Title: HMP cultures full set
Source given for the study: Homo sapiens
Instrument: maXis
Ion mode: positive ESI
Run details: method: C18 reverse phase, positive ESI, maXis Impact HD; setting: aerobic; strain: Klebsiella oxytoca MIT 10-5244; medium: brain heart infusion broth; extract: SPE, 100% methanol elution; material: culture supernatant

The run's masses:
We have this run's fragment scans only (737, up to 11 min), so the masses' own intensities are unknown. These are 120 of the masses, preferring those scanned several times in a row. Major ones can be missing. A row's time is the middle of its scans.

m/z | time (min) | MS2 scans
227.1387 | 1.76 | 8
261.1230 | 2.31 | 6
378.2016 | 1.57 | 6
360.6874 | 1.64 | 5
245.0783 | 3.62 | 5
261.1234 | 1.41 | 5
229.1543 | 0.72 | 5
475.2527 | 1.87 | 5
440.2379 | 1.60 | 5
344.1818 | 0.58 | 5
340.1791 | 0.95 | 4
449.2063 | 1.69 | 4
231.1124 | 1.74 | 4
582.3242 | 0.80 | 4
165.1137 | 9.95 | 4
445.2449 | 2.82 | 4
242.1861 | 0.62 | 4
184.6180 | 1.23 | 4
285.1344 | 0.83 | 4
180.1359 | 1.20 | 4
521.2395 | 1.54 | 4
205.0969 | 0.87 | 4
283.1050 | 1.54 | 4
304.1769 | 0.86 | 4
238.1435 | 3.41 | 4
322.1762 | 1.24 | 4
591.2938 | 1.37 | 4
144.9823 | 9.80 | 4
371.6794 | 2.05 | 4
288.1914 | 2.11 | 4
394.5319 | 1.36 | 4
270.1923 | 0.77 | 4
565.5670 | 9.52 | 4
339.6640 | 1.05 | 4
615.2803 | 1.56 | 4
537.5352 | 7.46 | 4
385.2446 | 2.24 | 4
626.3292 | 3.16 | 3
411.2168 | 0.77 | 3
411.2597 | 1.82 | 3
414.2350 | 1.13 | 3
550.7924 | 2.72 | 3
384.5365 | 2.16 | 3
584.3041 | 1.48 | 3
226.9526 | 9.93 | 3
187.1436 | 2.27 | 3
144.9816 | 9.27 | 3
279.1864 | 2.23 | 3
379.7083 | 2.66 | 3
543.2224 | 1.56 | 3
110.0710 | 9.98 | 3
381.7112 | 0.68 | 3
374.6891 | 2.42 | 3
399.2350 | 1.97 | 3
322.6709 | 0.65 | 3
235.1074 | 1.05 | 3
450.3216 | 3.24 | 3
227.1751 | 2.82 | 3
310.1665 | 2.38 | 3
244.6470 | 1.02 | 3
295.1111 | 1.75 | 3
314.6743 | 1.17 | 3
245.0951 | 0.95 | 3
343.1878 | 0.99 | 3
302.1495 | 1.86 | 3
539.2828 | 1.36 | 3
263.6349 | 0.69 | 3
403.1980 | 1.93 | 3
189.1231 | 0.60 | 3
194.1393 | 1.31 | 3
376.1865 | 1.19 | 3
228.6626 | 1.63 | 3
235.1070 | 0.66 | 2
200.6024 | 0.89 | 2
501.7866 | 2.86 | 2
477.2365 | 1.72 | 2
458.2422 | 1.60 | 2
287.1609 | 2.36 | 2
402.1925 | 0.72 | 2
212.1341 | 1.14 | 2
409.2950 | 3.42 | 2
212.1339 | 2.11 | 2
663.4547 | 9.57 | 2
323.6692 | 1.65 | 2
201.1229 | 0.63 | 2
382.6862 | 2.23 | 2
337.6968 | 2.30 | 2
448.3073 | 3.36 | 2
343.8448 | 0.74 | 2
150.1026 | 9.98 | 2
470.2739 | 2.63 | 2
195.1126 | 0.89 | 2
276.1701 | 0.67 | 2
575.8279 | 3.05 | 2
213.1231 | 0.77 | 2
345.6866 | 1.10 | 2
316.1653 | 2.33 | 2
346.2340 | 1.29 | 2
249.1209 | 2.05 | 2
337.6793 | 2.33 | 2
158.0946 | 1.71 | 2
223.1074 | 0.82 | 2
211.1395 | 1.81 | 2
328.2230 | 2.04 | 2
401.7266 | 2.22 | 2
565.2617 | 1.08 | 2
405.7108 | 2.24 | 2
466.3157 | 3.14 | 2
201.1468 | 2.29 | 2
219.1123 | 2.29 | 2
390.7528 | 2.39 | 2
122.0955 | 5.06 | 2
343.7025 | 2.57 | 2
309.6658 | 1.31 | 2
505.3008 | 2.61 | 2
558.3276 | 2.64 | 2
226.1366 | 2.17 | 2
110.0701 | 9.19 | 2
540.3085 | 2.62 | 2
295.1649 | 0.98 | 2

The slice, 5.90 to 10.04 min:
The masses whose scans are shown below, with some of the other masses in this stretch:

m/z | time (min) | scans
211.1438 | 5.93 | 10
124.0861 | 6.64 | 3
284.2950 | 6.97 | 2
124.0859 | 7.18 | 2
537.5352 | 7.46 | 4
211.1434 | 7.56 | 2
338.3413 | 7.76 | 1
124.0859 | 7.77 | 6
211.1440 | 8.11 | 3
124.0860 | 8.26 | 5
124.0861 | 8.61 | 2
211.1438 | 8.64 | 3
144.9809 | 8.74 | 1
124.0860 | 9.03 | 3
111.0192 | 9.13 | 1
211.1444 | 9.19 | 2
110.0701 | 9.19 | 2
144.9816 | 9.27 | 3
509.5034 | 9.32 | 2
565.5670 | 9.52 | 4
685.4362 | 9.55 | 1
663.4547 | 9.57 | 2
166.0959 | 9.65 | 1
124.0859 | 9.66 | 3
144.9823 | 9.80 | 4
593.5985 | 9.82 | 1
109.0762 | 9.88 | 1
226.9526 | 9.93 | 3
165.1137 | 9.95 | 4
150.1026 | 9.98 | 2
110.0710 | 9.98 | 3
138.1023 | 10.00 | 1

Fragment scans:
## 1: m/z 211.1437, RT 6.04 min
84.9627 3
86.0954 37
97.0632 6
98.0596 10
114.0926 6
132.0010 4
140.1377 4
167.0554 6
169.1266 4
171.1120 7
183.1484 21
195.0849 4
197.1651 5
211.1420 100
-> Ion C11H19N2O2+, likely [M+H]+ of C11H18N2O2; structure open.
Possible structures for C11H18N2O2 [M+H]+ (probability): Cyclo(proline-leucine), CC(C)CC1NC(=O)C2CCCN2C1=O: 0.10 | not listed: 0.90
Annotated peaks: m/z 211.1420 C11H19N2O2+ precursor | m/z 183.1484 C10H19N2O+ (loss of CO) | m/z 171.1120 C8H15N2O2+ (loss of C3H4) | m/z 98.0596 C5H8NO+ | m/z 86.0954 C5H12N+

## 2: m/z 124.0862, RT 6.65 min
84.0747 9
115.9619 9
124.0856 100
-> The ion is C6H10N3+. A better scan would help confirm this.

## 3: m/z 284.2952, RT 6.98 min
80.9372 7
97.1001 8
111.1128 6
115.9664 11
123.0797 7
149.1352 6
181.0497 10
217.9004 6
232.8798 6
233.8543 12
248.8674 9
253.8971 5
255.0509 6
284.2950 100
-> Ion formula probably C18H38NO+.

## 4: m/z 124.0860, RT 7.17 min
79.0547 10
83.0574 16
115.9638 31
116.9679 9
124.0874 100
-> The ion is C6H10N3+. A better scan would help confirm this.

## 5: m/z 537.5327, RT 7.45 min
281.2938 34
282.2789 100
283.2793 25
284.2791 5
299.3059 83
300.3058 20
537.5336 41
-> Tentatively N-[2-(hexadecanoylamino)ethyl]hexadecanamide, CCCCCCCCCCCCCCCC(=O)NCCNC(=O)CCCCCCCCCCCCCCC or a related isomer (C34H68N2O2, [M+H]+). Class: Fatty Acyls.
Annotated peaks: m/z 537.5336 C34H69N2O2+ precursor | m/z 299.3059 C18H39N2O+ | m/z 282.2789 C18H36NO+ | m/z 281.2938 C18H37N2+

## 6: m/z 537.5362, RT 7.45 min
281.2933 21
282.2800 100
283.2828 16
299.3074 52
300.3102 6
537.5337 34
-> Tentatively N-[2-(hexadecanoylamino)ethyl]hexadecanamide, CCCCCCCCCCCCCCCC(=O)NCCNC(=O)CCCCCCCCCCCCCCC or a related isomer (C34H68N2O2, [M+H]+). A better scan would help confirm this.
Annotated peaks: m/z 537.5337 C34H69N2O2+ precursor | m/z 282.2800 C18H36NO+ | m/z 281.2933 C18H37N2+

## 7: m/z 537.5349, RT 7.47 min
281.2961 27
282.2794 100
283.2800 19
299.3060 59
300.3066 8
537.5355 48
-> Tentatively N-[2-(hexadecanoylamino)ethyl]hexadecanamide, CCCCCCCCCCCCCCCC(=O)NCCNC(=O)CCCCCCCCCCCCCCC or a related isomer (C34H68N2O2, [M+H]+). Class: Fatty Acyls.
Annotated peaks: m/z 537.5355 C34H69N2O2+ precursor | m/z 299.3060 C18H39N2O+ | m/z 282.2794 C18H36NO+ | m/z 281.2961 C18H37N2+

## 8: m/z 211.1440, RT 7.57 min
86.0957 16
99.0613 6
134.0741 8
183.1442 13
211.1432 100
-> Ion C11H19N2O2+, likely [M+H]+ of C11H18N2O2; structure open.

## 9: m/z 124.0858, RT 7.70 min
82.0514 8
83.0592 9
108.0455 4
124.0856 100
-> The ion is C6H10N3+. A better scan would help confirm this.
Annotated peaks: m/z 124.0856 C6H10N3+ precursor | m/z 83.0592 C4H7N2+ (loss of C2H3N)

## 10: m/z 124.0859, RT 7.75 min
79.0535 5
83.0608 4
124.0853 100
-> Ion formula probably C6H10N3+. A better scan would help confirm this.

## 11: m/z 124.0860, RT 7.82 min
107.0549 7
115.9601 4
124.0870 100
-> Ion formula probably C6H10N3+. A better scan would help confirm this.

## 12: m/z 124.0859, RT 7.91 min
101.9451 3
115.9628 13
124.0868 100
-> Ion formula probably C6H10N3+. A better scan would help confirm this.

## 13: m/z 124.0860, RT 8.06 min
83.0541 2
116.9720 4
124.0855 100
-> Ion formula probably C6H10N3+. A better scan would help confirm this.

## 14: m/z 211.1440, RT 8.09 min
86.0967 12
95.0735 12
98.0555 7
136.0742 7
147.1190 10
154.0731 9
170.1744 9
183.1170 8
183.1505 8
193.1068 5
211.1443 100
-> Ion C11H19N2O2+, likely [M+H]+ of C11H18N2O2; structure open.

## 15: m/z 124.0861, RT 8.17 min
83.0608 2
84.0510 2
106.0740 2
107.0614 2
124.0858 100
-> The ion is C6H10N3+. A better scan would help confirm this.

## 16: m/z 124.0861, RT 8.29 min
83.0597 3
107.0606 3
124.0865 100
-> The ion is C6H10N3+. A better scan would help confirm this.
Annotated peaks: m/z 124.0865 C6H10N3+ precursor | m/z 107.0606 C6H7N2+ (loss of NH3) | m/z 83.0597 C4H7N2+ (loss of C2H3N)

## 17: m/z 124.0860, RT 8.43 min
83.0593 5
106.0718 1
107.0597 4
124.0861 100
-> Ion formula probably C6H10N3+.
Annotated peaks: m/z 124.0861 C6H10N3+ precursor | m/z 107.0597 C6H7N2+ (loss of NH3) | m/z 83.0593 C4H7N2+ (loss of C2H3N)

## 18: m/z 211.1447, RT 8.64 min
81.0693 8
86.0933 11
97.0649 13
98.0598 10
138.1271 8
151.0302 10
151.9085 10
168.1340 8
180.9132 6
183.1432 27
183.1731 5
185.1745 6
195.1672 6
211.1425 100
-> Ion formula probably C11H19N2O2+.

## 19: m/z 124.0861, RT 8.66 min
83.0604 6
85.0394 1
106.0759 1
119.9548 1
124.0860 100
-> Ion formula probably C6H10N3+.
Annotated peaks: m/z 124.0860 C6H10N3+ precursor | m/z 83.0604 C4H7N2+ (loss of C2H3N)

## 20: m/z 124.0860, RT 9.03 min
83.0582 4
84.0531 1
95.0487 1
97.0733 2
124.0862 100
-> The ion is C6H10N3+. A better scan would help confirm this.

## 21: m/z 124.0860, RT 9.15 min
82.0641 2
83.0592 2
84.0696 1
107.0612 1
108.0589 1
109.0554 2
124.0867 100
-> Ion formula probably C6H10N3+.
Annotated peaks: m/z 124.0867 C6H10N3+ precursor | m/z 107.0612 C6H7N2+ (loss of NH3) | m/z 83.0592 C4H7N2+ (loss of C2H3N) | m/z 82.0641 C5H8N+ (loss of CH2N2)

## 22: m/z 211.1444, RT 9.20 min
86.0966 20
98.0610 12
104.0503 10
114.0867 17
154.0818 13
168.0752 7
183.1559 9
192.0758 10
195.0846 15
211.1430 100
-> Ion C11H19N2O2+, likely [M+H]+ of C11H18N2O2; structure open.

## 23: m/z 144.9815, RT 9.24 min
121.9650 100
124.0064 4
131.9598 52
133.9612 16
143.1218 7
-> Reads as inorganic or metal-containing ion.

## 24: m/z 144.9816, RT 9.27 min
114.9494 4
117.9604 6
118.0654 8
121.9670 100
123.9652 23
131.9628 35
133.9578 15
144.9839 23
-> Reads as inorganic or metal-containing ion.

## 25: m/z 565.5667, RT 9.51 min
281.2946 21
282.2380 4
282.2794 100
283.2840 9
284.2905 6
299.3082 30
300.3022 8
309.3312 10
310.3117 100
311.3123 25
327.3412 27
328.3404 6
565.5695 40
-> [M+H]+ of C36H72N2O2; probably N-[2-(hexadecanoylamino)ethyl]octadecanamide, CCCCCCCCCCCCCCCCCC(=O)NCCNC(=O)CCCCCCCCCCCCCCC or a near isomer. A better scan would help confirm this.
Annotated peaks: m/z 565.5695 C36H73N2O2+ precursor | m/z 310.3117 C20H40NO+ | m/z 282.2794 C18H36NO+ | m/z 281.2946 C18H37N2+

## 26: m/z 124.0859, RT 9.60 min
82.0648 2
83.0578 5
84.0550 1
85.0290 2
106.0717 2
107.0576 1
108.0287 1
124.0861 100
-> Ion formula probably C6H10N3+.

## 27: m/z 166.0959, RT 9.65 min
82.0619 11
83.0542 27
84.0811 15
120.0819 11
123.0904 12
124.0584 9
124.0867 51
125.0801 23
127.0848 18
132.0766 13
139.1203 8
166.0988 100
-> Mass differences fit HNCO to 123.0904. Fragments with one fitting formula: 84.0811 C5H10N+. Possible markers: 84.0811 (lysine or pipecolate immonium). No formula scored well. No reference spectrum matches.

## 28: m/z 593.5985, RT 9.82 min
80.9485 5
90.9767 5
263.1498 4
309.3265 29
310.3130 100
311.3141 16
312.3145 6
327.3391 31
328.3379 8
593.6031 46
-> The ion is C38H77N2O2+. A better scan would help confirm this.

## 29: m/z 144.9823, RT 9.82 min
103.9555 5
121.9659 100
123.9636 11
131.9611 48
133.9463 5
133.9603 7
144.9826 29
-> Reads as inorganic or metal-containing ion.

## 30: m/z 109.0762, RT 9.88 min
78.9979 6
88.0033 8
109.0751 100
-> The ion is C6H9N2+. A better scan would help confirm this.

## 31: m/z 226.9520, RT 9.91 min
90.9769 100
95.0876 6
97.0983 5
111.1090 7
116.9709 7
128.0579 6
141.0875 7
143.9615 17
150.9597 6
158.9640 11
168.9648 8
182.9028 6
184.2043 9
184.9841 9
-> Reads as salt cluster ion. A better scan would help confirm this.

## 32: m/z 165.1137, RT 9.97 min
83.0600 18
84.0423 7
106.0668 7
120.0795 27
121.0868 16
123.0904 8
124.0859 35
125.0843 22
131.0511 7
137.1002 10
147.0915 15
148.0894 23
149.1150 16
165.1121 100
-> The ion is C8H13N4+. A better scan would help confirm this.

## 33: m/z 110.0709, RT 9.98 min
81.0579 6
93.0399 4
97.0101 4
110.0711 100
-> Ion C5H8N3+, likely [M+H]+ of C5H7N3; structure open.

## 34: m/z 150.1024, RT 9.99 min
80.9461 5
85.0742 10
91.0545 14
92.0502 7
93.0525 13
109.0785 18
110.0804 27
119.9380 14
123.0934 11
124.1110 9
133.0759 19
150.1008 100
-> Ion formula probably C8H12N3+.

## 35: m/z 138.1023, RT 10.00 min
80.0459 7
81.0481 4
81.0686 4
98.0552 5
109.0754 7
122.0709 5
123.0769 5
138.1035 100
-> Ion C7H12N3+, likely [M+H]+ of C7H11N3; structure open.

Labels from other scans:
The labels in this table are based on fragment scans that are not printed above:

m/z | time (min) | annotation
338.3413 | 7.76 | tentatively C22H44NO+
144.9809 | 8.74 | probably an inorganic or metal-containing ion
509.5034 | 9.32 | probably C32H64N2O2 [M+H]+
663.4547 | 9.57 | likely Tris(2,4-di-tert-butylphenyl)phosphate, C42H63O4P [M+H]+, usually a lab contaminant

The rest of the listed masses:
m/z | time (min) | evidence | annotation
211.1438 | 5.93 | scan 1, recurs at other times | probably C11H18N2O2 [M+H]+ (perhaps background, or a peak's tail)
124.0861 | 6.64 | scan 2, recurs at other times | probably C6H10N3+ (perhaps background, or a peak's tail)
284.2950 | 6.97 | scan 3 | tentatively C18H38NO+
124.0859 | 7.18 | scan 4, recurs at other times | probably C6H10N3+ (perhaps background, or a peak's tail)
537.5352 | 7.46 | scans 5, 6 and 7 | tentatively N-[2-(hexadecanoylamino)ethyl]hexadecanamide or an isomer, C34H68N2O2 [M+H]+, usually a lab contaminant
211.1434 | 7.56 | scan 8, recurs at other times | probably C11H18N2O2 [M+H]+ (perhaps background, or a peak's tail)
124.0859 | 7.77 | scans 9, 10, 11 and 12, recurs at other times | probably C6H10N3+ (perhaps background, or a peak's tail)
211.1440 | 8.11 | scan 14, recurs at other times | probably C11H18N2O2 [M+H]+ (perhaps background, or a peak's tail)
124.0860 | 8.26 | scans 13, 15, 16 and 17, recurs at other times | tentatively C6H10N3+ (perhaps background, or a peak's tail)
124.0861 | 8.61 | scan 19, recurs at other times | tentatively C6H10N3+ (perhaps background, or a peak's tail)
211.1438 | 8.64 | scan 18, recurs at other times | tentatively C11H19N2O2+ (perhaps background, or a peak's tail)
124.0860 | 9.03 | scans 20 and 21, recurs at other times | probably C6H10N3+ (perhaps background, or a peak's tail)
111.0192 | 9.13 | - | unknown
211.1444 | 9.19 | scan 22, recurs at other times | probably C11H18N2O2 [M+H]+ (perhaps background, or a peak's tail)
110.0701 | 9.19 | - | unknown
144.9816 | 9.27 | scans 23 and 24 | probably an inorganic or metal-containing ion
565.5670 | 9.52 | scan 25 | likely N-[2-(hexadecanoylamino)ethyl]octadecanamide or an isomer, C36H72N2O2 [M+H]+, usually a lab contaminant
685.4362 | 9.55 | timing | probably [M+Na]+ of the molecule that gives 663.4547 (likely Tris(2,4-di-tert-butylphenyl)phosphate), usually a lab contaminant
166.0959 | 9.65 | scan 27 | unknown
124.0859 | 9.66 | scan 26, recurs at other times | tentatively C6H10N3+ (perhaps background, or a peak's tail)
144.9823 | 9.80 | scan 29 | probably an inorganic or metal-containing ion
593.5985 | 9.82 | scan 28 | probably C38H77N2O2+
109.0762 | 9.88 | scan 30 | probably C6H9N2+
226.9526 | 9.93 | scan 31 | probably a salt cluster ion
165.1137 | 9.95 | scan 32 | probably C8H13N4+
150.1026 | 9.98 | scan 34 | tentatively C8H12N3+
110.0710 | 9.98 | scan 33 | probably C5H7N3 [M+H]+
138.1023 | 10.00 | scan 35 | probably C7H11N3 [M+H]+

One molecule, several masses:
- At 9.57 min, 2 masses probably come from one molecule, likely Tris(2,4-di-tert-butylphenyl)phosphate (C42H63O4P), usually a lab contaminant: 663.4547 [M+H]+ and 685.4362 [M+Na]+.